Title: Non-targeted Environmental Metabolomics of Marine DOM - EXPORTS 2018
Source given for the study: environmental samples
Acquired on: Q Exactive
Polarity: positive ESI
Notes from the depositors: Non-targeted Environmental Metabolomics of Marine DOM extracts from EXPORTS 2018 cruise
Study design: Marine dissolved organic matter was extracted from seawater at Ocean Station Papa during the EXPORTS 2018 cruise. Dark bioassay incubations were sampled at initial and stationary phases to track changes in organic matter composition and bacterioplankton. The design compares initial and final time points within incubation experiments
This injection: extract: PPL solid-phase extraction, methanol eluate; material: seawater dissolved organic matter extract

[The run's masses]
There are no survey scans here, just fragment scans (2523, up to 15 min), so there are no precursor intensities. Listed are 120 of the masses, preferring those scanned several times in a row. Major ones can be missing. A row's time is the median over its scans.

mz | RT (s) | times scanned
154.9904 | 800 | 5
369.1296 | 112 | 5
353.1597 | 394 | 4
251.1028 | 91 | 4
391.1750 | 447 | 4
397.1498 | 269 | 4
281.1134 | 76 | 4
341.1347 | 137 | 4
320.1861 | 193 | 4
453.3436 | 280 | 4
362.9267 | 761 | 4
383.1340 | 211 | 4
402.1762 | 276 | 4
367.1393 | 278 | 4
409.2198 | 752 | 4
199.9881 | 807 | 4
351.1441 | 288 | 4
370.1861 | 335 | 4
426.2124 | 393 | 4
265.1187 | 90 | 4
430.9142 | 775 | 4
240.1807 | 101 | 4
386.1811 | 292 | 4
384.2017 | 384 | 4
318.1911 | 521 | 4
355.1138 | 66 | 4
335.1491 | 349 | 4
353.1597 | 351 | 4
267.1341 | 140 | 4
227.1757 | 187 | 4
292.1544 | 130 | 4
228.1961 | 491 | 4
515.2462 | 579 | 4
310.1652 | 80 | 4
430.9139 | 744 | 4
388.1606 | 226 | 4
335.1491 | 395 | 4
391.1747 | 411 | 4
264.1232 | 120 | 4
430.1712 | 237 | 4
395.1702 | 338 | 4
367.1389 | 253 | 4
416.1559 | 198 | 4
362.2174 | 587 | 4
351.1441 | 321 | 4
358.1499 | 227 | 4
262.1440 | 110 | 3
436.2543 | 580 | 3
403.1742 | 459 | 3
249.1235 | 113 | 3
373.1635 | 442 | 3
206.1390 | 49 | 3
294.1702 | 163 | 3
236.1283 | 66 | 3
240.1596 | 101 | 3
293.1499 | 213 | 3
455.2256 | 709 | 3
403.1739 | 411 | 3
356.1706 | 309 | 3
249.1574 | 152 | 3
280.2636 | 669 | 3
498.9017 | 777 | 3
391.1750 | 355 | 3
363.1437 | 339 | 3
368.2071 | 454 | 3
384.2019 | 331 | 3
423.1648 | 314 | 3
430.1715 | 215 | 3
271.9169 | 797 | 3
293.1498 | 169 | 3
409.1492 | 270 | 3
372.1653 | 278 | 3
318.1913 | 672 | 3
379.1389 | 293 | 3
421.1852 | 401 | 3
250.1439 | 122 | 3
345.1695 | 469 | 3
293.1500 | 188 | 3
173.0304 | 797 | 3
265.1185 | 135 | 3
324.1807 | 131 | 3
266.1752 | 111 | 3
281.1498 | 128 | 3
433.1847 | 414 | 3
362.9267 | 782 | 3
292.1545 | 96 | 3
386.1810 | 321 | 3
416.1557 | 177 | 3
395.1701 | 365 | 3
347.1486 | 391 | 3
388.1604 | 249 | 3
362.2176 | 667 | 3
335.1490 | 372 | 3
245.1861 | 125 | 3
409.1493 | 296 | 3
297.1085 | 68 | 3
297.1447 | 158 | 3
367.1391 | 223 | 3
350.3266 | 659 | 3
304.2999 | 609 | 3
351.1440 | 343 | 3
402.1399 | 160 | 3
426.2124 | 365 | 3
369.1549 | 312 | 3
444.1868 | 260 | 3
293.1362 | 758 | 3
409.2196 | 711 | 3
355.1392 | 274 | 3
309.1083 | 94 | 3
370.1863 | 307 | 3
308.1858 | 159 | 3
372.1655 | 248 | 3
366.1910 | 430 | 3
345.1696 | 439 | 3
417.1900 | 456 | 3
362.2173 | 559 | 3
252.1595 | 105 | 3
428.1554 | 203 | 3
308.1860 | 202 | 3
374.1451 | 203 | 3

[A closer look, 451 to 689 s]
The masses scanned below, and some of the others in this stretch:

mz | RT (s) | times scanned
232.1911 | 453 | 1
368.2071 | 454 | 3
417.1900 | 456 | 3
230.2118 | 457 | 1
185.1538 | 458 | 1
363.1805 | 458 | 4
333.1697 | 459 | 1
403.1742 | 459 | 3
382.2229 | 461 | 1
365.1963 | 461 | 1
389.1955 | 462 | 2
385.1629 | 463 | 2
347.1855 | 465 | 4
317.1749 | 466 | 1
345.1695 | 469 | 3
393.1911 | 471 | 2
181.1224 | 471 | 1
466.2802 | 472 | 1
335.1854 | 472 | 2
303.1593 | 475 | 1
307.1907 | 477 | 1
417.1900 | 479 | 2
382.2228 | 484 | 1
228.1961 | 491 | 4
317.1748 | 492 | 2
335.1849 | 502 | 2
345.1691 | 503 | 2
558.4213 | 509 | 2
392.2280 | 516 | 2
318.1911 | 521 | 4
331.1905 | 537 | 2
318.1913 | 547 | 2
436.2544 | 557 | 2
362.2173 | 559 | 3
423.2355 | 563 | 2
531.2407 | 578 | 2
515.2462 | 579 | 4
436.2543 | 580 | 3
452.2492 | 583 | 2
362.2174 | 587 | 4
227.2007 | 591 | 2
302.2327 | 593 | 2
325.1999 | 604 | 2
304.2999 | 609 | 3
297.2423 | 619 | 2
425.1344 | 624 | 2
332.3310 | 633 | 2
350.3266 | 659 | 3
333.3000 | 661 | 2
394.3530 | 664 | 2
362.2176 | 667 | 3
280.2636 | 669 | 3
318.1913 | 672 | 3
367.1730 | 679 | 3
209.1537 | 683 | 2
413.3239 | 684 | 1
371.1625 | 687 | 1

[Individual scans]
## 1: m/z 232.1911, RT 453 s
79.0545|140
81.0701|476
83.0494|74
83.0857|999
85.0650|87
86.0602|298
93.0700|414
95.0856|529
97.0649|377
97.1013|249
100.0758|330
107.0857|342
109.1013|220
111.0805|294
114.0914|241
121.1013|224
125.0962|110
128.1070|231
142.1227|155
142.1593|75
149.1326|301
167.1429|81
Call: Ion formula C12H26NO3+; adduct and structure open. Estimated probability 0.98.
Peaks:
- 79.0545: C6H7+
- 81.0701: C6H9+
- 83.0494: C5H7O+
- 83.0857: C6H11+
- 85.0650: C5H9O+
- 86.0602: C4H8NO+
- 93.0700: C7H9+
- 95.0856: C7H11+
- 97.0649: C6H9O+
- 97.1013: C7H13+
- 100.0758: C5H10NO+
- 107.0857: C8H11+
- 109.1013: C8H13+
- 111.0805: C7H11O+
- 114.0914: C6H12NO+
- 121.1013: C9H13+
- 125.0962: C8H13O+
- 128.1070: C7H14NO+
- 142.1227: C8H16NO+ (loss of C4H10O2)
- 142.1593: C9H20N+ (loss of C3H6O3)
- 149.1326: C11H17+
- 167.1429: C11H19O+

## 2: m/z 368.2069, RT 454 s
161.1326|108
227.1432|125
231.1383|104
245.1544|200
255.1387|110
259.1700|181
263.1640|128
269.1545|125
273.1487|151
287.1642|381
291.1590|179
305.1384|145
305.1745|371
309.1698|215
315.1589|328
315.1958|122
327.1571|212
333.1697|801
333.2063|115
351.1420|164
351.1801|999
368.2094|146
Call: Likely formula C19H26O6 ([M+NH4]+, ion C19H30NO6+). Estimated probability 0.95.
Peaks:
- 161.1326: C12H17+
- 227.1432: C16H19O+
- 231.1383: C15H19O2+
- 245.1544: C16H21O2+
- 255.1387: C17H19O2+
- 259.1700: C17H23O2+
- 263.1640: C16H23O3+
- 269.1545: C18H21O2+
- 273.1487: C17H21O3+
- 287.1642: C18H23O3+
- 291.1590: C17H23O4+ (loss of C2H7NO2)
- 305.1384: C17H21O5+
- 305.1745: C18H25O4+ (loss of CH5NO2)
- 309.1698: C17H25O5+ (loss of C2H5NO)
- 315.1589: C19H23O4+ (loss of 2 H2O + NH3)
- 333.1697: C19H25O5+ (loss of H2O + NH3)
- 351.1801: C19H27O6+ (loss of NH3)
- 368.2094: C19H30NO6+ (precursor)

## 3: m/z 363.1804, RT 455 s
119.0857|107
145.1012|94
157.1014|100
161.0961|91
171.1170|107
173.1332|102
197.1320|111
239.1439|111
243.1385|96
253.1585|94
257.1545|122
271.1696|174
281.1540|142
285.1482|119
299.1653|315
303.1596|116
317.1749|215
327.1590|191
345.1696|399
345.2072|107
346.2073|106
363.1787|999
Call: Ion formula C20H27O6+; adduct and structure open. Estimated probability 1.00.
Peaks:
- 119.0857: C9H11+
- 145.1012: C11H13+
- 157.1014: C12H13+
- 161.0961: C11H13O+
- 171.1170: C13H15+
- 173.1332: C13H17+
- 197.1320: C15H17+
- 239.1439: C17H19O+
- 243.1385: C16H19O2+
- 253.1585: C18H21O+
- 257.1545: C17H21O2+
- 271.1696: C18H23O2+ (loss of C2H4O4)
- 281.1540: C19H21O2+
- 285.1482: C18H21O3+ (loss of C2H6O3)
- 299.1653: C19H23O3+ (loss of CH2O2 + H2O)
- 303.1596: C18H23O4+ (loss of C2H4O2)
- 317.1749: C19H25O4+ (loss of CH2O2)
- 327.1590: C20H23O4+ (loss of 2 H2O)
- 345.1696: C20H25O5+ (loss of H2O)
- 363.1787: C20H27O6+ (precursor)

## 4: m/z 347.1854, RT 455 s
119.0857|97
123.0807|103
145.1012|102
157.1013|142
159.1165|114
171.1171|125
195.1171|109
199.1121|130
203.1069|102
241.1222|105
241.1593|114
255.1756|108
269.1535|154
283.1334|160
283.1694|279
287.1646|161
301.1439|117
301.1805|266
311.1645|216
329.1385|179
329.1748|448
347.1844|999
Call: Ion formula C20H27O5+; adduct and structure open. Estimated probability 1.00.
Peaks:
- 119.0857: C9H11+
- 145.1012: C11H13+
- 157.1013: C12H13+
- 159.1165: C12H15+
- 171.1171: C13H15+
- 195.1171: C15H15+
- 199.1121: C14H15O+
- 203.1069: C13H15O2+
- 241.1222: C16H17O2+
- 241.1593: C17H21O+
- 269.1535: C18H21O2+ (loss of C2H6O3)
- 283.1334: C18H19O3+
- 283.1694: C19H23O2+ (loss of CH2O2 + H2O)
- 287.1646: C18H23O3+ (loss of C2H4O2)
- 301.1439: C18H21O4+ (loss of C2H6O)
- 301.1805: C19H25O3+ (loss of CH2O2)
- 311.1645: C20H23O3+ (loss of 2 H2O)
- 329.1748: C20H25O4+ (loss of H2O)
- 347.1844: C20H27O5+ (precursor)

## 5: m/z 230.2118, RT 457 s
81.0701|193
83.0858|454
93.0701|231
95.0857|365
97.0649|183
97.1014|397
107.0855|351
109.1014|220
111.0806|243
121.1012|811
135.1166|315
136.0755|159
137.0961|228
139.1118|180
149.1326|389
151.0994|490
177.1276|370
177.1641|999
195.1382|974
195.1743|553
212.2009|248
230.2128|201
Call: Ion formula C13H28NO2+; adduct and structure open. Estimated probability 1.00.
Peaks:
- 81.0701: C6H9+
- 83.0858: C6H11+
- 93.0701: C7H9+
- 95.0857: C7H11+
- 97.0649: C6H9O+
- 97.1014: C7H13+
- 107.0855: C8H11+
- 109.1014: C8H13+
- 111.0806: C7H11O+
- 121.1012: C9H13+
- 135.1166: C10H15+
- 149.1326: C11H17+
- 177.1641: C13H21+ (loss of 2 H2O + NH3)
- 195.1743: C13H23O+ (loss of H2O + NH3)
- 212.2009: C13H26NO+ (loss of H2O)
- 230.2128: C13H28NO2+ (precursor)

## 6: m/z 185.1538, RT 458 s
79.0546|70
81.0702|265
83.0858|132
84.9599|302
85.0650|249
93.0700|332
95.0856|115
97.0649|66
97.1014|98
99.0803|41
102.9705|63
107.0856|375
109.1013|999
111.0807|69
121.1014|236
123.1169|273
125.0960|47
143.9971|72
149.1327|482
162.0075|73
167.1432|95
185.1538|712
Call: Likely formula C11H20O2 ([M+H]+, ion C11H21O2+). Estimated probability 0.91.
Peaks:
- 79.0546: C6H7+
- 81.0702: C6H9+
- 83.0858: C6H11+
- 85.0650: C5H9O+
- 93.0700: C7H9+
- 95.0856: C7H11+ (loss of C4H10O2)
- 97.0649: C6H9O+ (loss of C5H12O)
- 97.1014: C7H13+ (loss of C4H8O2)
- 99.0803: C6H11O+ (loss of C5H10O)
- 107.0856: C8H11+
- 109.1013: C8H13+ (loss of C3H8O2)
- 111.0807: C7H11O+ (loss of C4H10O)
- 121.1014: C9H13+
- 123.1169: C9H15+ (loss of C2H6O2)
- 125.0960: C8H13O+ (loss of C3H8O)
- 149.1327: C11H17+ (loss of 2 H2O)
- 167.1432: C11H19O+ (loss of H2O)
- 185.1538: C11H21O2+ (precursor)

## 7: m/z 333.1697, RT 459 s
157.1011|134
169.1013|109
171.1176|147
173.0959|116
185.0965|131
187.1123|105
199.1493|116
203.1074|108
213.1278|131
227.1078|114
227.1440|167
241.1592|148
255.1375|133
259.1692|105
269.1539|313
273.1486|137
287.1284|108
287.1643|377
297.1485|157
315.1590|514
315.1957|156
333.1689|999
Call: Ion formula C19H25O5+; adduct and structure open. Estimated probability 1.00.
Peaks:
- 157.1011: C12H13+
- 169.1013: C13H13+
- 171.1176: C13H15+
- 173.0959: C12H13O+
- 185.0965: C13H13O+
- 187.1123: C13H15O+
- 203.1074: C13H15O2+
- 213.1278: C15H17O+
- 227.1078: C15H15O2+
- 227.1440: C16H19O+
- 241.1592: C17H21O+ (loss of C2H4O4)
- 255.1375: C17H19O2+ (loss of C2H6O3)
- 259.1692: C17H23O2+ (loss of C2H2O3)
- 269.1539: C18H21O2+ (loss of CH2O2 + H2O)
- 273.1486: C17H21O3+ (loss of C2H4O2)
- 287.1284: C17H19O4+ (loss of C2H6O)
- 287.1643: C18H23O3+ (loss of CH2O2)
- 297.1485: C19H21O3+ (loss of 2 H2O)
- 315.1590: C19H23O4+ (loss of H2O)
- 333.1689: C19H25O5+ (precursor)

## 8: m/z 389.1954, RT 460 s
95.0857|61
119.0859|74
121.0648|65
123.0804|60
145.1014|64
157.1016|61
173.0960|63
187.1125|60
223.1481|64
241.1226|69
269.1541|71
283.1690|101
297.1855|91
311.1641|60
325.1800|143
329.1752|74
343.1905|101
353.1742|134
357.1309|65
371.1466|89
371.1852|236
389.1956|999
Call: Ion formula C22H29O6+; adduct and structure open. Estimated probability 0.99.
Peaks:
- 95.0857: C7H11+
- 119.0859: C9H11+
- 121.0648: C8H9O+
- 145.1014: C11H13+
- 157.1016: C12H13+
- 173.0960: C12H13O+
- 187.1125: C13H15O+
- 223.1481: C17H19+
- 241.1226: C16H17O2+
- 269.1541: C18H21O2+
- 283.1690: C19H23O2+
- 297.1855: C20H25O2+ (loss of C2H4O4)
- 311.1641: C20H23O3+ (loss of C2H6O3)
- 325.1800: C21H25O3+ (loss of CH2O2 + H2O)
- 329.1752: C20H25O4+ (loss of C2H4O2)
- 343.1905: C21H27O4+ (loss of CH2O2)
- 353.1742: C22H25O4+ (loss of 2 H2O)
- 371.1852: C22H27O5+ (loss of H2O)
- 389.1956: C22H29O6+ (precursor)

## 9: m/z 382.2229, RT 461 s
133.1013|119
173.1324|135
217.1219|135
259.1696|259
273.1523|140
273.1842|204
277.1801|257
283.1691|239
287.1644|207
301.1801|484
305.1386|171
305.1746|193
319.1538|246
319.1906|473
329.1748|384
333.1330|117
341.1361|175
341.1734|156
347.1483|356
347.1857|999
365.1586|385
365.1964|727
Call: Likely formula C20H28O6 ([M+NH4]+, ion C20H32NO6+). Estimated probability 0.95.
Peaks:
- 133.1013: C10H13+
- 173.1324: C13H17+
- 217.1219: C14H17O2+
- 259.1696: C17H23O2+
- 273.1842: C18H25O2+
- 277.1801: C17H25O3+
- 283.1691: C19H23O2+
- 287.1644: C18H23O3+
- 301.1801: C19H25O3+
- 305.1386: C17H21O5+
- 305.1746: C18H25O4+ (loss of C2H7NO2)
- 319.1538: C18H23O5+
- 319.1906: C19H27O4+ (loss of CH5NO2)
- 329.1748: C20H25O4+ (loss of 2 H2O + NH3)
- 347.1857: C20H27O5+ (loss of H2O + NH3)
- 365.1964: C20H29O6+ (loss of NH3)

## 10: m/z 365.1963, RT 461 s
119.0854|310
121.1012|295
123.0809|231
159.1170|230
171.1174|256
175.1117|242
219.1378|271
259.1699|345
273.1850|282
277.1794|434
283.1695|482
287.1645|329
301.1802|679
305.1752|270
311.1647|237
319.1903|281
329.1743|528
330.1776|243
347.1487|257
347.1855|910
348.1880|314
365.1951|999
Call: Comes out with scan 9, and the two masses fit one molecule, C20H28O6, as [M+NH4]+ there and [M+H]+ here. That would make the ion C20H29O6+.
Peaks:
- 119.0854: C9H11+
- 121.1012: C9H13+
- 159.1170: C12H15+
- 171.1174: C13H15+
- 175.1117: C12H15O+
- 219.1378: C14H19O2+
- 259.1699: C17H23O2+
- 273.1850: C18H25O2+ (loss of C2H4O4)
- 277.1794: C17H25O3+ (loss of C3H4O3)
- 283.1695: C19H23O2+
- 287.1645: C18H23O3+ (loss of C2H6O3)
- 301.1802: C19H25O3+ (loss of CH2O2 + H2O)
- 305.1752: C18H25O4+ (loss of C2H4O2)
- 311.1647: C20H23O3+ (loss of 3 H2O)
- 319.1903: C19H27O4+ (loss of CH2O2)
- 329.1743: C20H25O4+ (loss of 2 H2O)
- 347.1855: C20H27O5+ (loss of H2O)
- 365.1951: C20H29O6+ (precursor)

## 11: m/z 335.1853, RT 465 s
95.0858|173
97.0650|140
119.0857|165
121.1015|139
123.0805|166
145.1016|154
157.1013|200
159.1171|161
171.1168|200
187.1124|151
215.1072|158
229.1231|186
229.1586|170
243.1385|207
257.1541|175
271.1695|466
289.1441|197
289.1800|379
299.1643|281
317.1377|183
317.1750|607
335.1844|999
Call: Ion formula C19H27O5+; adduct and structure open. Estimated probability 1.00.
Peaks:
- 95.0858: C7H11+
- 97.0650: C6H9O+
- 119.0857: C9H11+
- 121.1015: C9H13+
- 145.1016: C11H13+
- 157.1013: C12H13+
- 159.1171: C12H15+
- 171.1168: C13H15+
- 187.1124: C13H15O+
- 215.1072: C14H15O2+
- 229.1231: C15H17O2+
- 229.1586: C16H21O+
- 243.1385: C16H19O2+ (loss of C3H8O3)
- 257.1541: C17H21O2+ (loss of C2H6O3)
- 271.1695: C18H23O2+ (loss of CH2O2 + H2O)
- 289.1441: C17H21O4+ (loss of C2H6O)
- 289.1800: C18H25O3+ (loss of CH2O2)
- 299.1643: C19H23O3+ (loss of 2 H2O)
- 317.1750: C19H25O4+ (loss of H2O)
- 335.1844: C19H27O5+ (precursor)

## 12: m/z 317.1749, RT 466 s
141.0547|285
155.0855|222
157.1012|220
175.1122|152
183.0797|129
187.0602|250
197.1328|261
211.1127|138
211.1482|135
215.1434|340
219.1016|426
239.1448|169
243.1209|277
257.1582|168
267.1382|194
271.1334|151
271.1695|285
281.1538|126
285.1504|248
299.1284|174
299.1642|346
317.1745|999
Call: Ion formula C19H25O4+; adduct and structure open. Estimated probability 1.00.
Peaks:
- 141.0547: C7H9O3+
- 155.0855: C12H11+
- 157.1012: C12H13+
- 175.1122: C12H15O+
- 183.0797: C13H11O+
- 197.1328: C15H17+
- 211.1127: C15H15O+
- 211.1482: C16H19+
- 215.1434: C15H19O+
- 219.1016: C13H15O3+ (loss of C6H10O)
- 267.1382: C18H19O2+
- 271.1334: C17H19O3+ (loss of C2H6O)
- 271.1695: C18H23O2+ (loss of CH2O2)
- 281.1538: C19H21O2+ (loss of 2 H2O)
- 299.1642: C19H23O3+ (loss of H2O)
- 317.1745: C19H25O4+ (precursor)

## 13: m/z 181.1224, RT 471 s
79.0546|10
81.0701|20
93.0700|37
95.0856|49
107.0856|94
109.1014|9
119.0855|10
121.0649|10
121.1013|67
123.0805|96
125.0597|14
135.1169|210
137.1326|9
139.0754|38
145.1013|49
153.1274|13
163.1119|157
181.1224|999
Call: Neutral formula C11H16O2 ([M+H]+); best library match Dihydroactinidiolide, SMILES CC1(C)CCCC2(C)OC(=O)C=C12. Compound class: Organoheterocyclic compounds / Benzofurans.
Peaks:
- 79.0546: C6H7+
- 81.0701: C6H9+
- 93.0700: C7H9+ (loss of C4H8O2)
- 95.0856: C7H11+ (loss of C4H6O2)
- 107.0856: C8H11+ (loss of C3H6O2)
- 109.1014: C8H13+ (loss of C3H4O2)
- 119.0855: C9H11+ (loss of C2H6O2)
- 121.0649: C8H9O+ (loss of C3H8O)
- 121.1013: C9H13+ (loss of C2H4O2)
- 125.0597: C7H9O2+ (loss of C4H8)
- 135.1169: C10H15+ (loss of CH2O2)
- 137.1326: C10H17+ (loss of CO2)
- 139.0754: C8H11O2+ (loss of C3H6)
- 145.1013: C11H13+ (loss of 2 H2O)
- 153.1274: C10H17O+ (loss of CO)
- 163.1119: C11H15O+ (loss of H2O)
- 181.1224: C11H17O2+ (precursor)

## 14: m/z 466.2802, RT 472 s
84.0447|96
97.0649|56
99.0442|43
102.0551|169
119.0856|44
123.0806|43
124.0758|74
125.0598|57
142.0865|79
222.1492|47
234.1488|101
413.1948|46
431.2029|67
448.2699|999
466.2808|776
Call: Ion formula C25H40NO7+; adduct and structure open. Estimated probability 1.00.
Peaks:
- 84.0447: C4H6NO+
- 97.0649: C6H9O+
- 99.0442: C5H7O2+
- 102.0551: C4H8NO2+
- 119.0856: C9H11+
- 124.0758: C7H10NO+
- 125.0598: C7H9O2+
- 142.0865: C7H12NO2+
- 222.1492: C13H20NO2+
- 234.1488: C14H20NO2+
- 448.2699: C25H38NO6+ (loss of H2O)
- 466.2808: C25H40NO7+ (precursor)

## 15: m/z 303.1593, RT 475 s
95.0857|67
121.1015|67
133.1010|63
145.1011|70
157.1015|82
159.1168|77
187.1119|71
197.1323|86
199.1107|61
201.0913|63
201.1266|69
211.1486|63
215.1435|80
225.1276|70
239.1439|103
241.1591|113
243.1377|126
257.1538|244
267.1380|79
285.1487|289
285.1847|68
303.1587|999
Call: Ion formula C18H23O4+; adduct and structure open. Estimated probability 1.00.
Peaks:
- 95.0857: C7H11+
- 121.1015: C9H13+
- 133.1010: C10H13+
- 145.1011: C11H13+
- 157.1015: C12H13+
- 159.1168: C12H15+
- 187.1119: C13H15O+
- 197.1323: C15H17+
- 201.0913: C13H13O2+
- 201.1266: C14H17O+
- 211.1486: C16H19+ (loss of C2H4O4)
- 215.1435: C15H19O+ (loss of C3H4O3)
- 225.1276: C16H17O+ (loss of C2H6O3)
- 239.1439: C17H19O+ (loss of CH2O2 + H2O)
- 241.1591: C17H21O+ (loss of CH2O3)
- 243.1377: C16H19O2+ (loss of C2H4O2)
- 257.1538: C17H21O2+ (loss of CH2O2)
- 267.1380: C18H19O2+ (loss of 2 H2O)
- 285.1487: C18H21O3+ (loss of H2O)
- 303.1587: C18H23O4+ (precursor)

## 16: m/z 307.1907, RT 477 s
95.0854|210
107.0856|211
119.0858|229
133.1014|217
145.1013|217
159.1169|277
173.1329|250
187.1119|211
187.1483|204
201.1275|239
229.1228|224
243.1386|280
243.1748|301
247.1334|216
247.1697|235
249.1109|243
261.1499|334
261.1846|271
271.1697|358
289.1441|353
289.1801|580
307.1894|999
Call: Ion formula C18H27O4+; adduct and structure open. Estimated probability 1.00.
Peaks:
- 95.0854: C7H11+
- 107.0856: C8H11+
- 119.0858: C9H11+
- 133.1014: C10H13+
- 145.1013: C11H13+
- 159.1169: C12H15+
- 173.1329: C13H17+
- 187.1119: C13H15O+
- 187.1483: C14H19+
- 201.1275: C14H17O+
- 229.1228: C15H17O2+
- 243.1386: C16H19O2+
- 243.1748: C17H23O+ (loss of CH2O2 + H2O)
- 247.1334: C15H19O3+ (loss of C3H8O)
- 247.1697: C16H23O2+ (loss of C2H4O2)
- 261.1846: C17H25O2+ (loss of CH2O2)
- 271.1697: C18H23O2+ (loss of 2 H2O)
- 289.1801: C18H25O3+ (loss of H2O)
- 307.1894: C18H27O4+ (precursor)

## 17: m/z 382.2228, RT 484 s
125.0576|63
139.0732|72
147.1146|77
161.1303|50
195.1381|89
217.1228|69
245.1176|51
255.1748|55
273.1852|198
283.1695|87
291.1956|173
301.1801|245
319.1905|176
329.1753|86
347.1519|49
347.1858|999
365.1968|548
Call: Likely formula C20H28O6 ([M+NH4]+, ion C20H32NO6+). Estimated probability 1.00.
Peaks:
- 195.1381: C12H19O2+
- 217.1228: C14H17O2+
- 255.1748: C18H23O+
- 273.1852: C18H25O2+
- 283.1695: C19H23O2+
- 291.1956: C18H27O3+ (loss of C2H5NO3)
- 301.1801: C19H25O3+
- 319.1905: C19H27O4+ (loss of CH5NO2)
- 329.1753: C20H25O4+ (loss of 2 H2O + NH3)
- 347.1858: C20H27O5+ (loss of H2O + NH3)
- 365.1968: C20H29O6+ (loss of NH3)

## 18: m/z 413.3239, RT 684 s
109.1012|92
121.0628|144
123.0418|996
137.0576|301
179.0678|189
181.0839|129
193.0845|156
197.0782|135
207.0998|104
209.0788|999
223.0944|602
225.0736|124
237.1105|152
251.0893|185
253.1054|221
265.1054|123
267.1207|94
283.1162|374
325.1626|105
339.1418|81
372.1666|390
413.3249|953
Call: Best ion formula, uncertain: C22H46NaO5+. This ion alone may not settle the call.

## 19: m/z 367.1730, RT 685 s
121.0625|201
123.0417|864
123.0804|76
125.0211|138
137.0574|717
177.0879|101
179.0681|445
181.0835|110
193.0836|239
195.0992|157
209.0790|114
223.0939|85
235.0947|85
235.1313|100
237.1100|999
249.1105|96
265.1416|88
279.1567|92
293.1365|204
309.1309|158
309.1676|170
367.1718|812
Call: Likely formula C17H28O7 ([M+Na]+, ion C17H28NaO7+). Estimated probability 0.85.
Peaks:
- 121.0625: C6H10NaO+
- 123.0417: C5H8NaO2+
- 125.0211: C4H6NaO3+
- 137.0574: C6H10NaO2+
- 177.0879: C9H14NaO2+
- 179.0681: C8H12NaO3+
- 181.0835: C8H14NaO3+
- 193.0836: C9H14NaO3+
- 195.0992: C9H16NaO3+
- 209.0790: C9H14NaO4+
- 223.0939: C10H16NaO4+
- 235.0947: C11H16NaO4+
- 235.1313: C12H20NaO3+
- 237.1100: C11H18NaO4+
- 249.1105: C12H18NaO4+
- 265.1416: C13H22NaO4+
- 279.1567: C14H24NaO4+ (loss of C3H4O3)
- 293.1365: C14H22NaO5+ (loss of C3H6O2)
- 309.1309: C14H22NaO6+ (loss of C3H6O)
- 309.1676: C15H26NaO5+ (loss of C2H2O2)
- 367.1718: C17H28NaO7+ (precursor)

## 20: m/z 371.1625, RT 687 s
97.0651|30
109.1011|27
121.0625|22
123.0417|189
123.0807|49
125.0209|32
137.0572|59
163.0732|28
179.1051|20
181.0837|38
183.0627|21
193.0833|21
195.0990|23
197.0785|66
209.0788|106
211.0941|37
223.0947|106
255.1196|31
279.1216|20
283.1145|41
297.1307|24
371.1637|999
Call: Likely siloxane background ion. This scan alone may not settle the call. Estimated probability 0.93.

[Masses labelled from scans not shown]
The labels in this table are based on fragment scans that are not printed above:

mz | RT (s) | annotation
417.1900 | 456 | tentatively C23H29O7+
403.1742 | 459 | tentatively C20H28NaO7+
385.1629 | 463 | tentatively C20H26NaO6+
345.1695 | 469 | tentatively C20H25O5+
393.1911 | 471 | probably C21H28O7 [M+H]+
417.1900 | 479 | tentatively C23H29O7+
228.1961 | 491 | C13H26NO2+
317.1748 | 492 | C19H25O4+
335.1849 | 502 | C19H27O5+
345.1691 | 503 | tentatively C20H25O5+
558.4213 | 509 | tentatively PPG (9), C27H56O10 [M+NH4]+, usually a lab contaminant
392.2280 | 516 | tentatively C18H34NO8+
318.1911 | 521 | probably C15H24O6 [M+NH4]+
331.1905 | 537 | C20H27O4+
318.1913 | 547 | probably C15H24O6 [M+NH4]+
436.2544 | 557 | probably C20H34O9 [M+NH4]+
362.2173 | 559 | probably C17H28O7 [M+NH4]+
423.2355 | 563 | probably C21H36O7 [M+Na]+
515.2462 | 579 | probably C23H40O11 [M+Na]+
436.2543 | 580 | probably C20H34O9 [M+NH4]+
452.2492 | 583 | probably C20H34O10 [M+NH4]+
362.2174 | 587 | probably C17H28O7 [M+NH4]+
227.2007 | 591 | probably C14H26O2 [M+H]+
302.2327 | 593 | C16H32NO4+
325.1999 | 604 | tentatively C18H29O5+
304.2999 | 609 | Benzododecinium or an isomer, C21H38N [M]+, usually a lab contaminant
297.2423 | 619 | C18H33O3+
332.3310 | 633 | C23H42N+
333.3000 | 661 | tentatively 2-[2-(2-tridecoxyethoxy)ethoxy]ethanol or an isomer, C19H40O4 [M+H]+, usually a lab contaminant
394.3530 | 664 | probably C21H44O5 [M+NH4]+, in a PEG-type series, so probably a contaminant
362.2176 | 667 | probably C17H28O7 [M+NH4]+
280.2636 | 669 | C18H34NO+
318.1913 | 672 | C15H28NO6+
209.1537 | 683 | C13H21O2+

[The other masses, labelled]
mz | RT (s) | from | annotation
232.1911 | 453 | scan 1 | C12H26NO3+
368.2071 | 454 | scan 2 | probably C19H26O6 [M+NH4]+
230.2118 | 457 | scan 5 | C13H28NO2+
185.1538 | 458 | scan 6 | probably C11H20O2 [M+H]+
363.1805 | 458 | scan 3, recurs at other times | C20H27O6+ (perhaps background, or a peak's tail)
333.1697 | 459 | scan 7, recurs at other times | C19H25O5+ (perhaps background, or a peak's tail)
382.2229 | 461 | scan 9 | probably C20H28O6 [M+NH4]+
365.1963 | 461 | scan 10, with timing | probably [M+H]+ of the molecule that gives 382.2229 (C20H28O6)
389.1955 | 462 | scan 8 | C22H29O6+
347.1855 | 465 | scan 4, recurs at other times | C20H27O5+ (perhaps background, or a peak's tail)
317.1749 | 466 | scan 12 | C19H25O4+
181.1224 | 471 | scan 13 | putatively Dihydroactinidiolide, C11H16O2 [M+H]+
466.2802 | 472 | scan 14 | C25H40NO7+
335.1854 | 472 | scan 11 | C19H27O5+
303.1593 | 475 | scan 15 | C18H23O4+
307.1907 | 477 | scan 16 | C18H27O4+
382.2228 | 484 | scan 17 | probably C20H28O6 [M+NH4]+
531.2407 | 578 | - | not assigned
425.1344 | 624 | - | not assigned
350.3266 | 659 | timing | probably [M+NH4]+ of the molecule that gives 333.3000 (tentatively 2-[2-(2-tridecoxyethoxy)ethoxy]ethanol or an isomer), usually a lab contaminant
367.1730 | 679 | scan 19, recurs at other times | probably C17H28O7 [M+Na]+ (perhaps background, or a peak's tail)
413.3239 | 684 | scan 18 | tentatively C22H46NaO5+
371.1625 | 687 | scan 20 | probably a siloxane background ion

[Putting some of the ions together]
- At 461 s, 2 masses probably come from one molecule, C20H28O6: 382.2229 [M+NH4]+ and 365.1963 [M+H]+.
- At 661 s, 2 masses probably come from one molecule, tentatively 2-[2-(2-tridecoxyethoxy)ethoxy]ethanol or an isomer (C19H40O4), usually a lab contaminant: 333.3000 [M+H]+ and 350.3266 [M+NH4]+.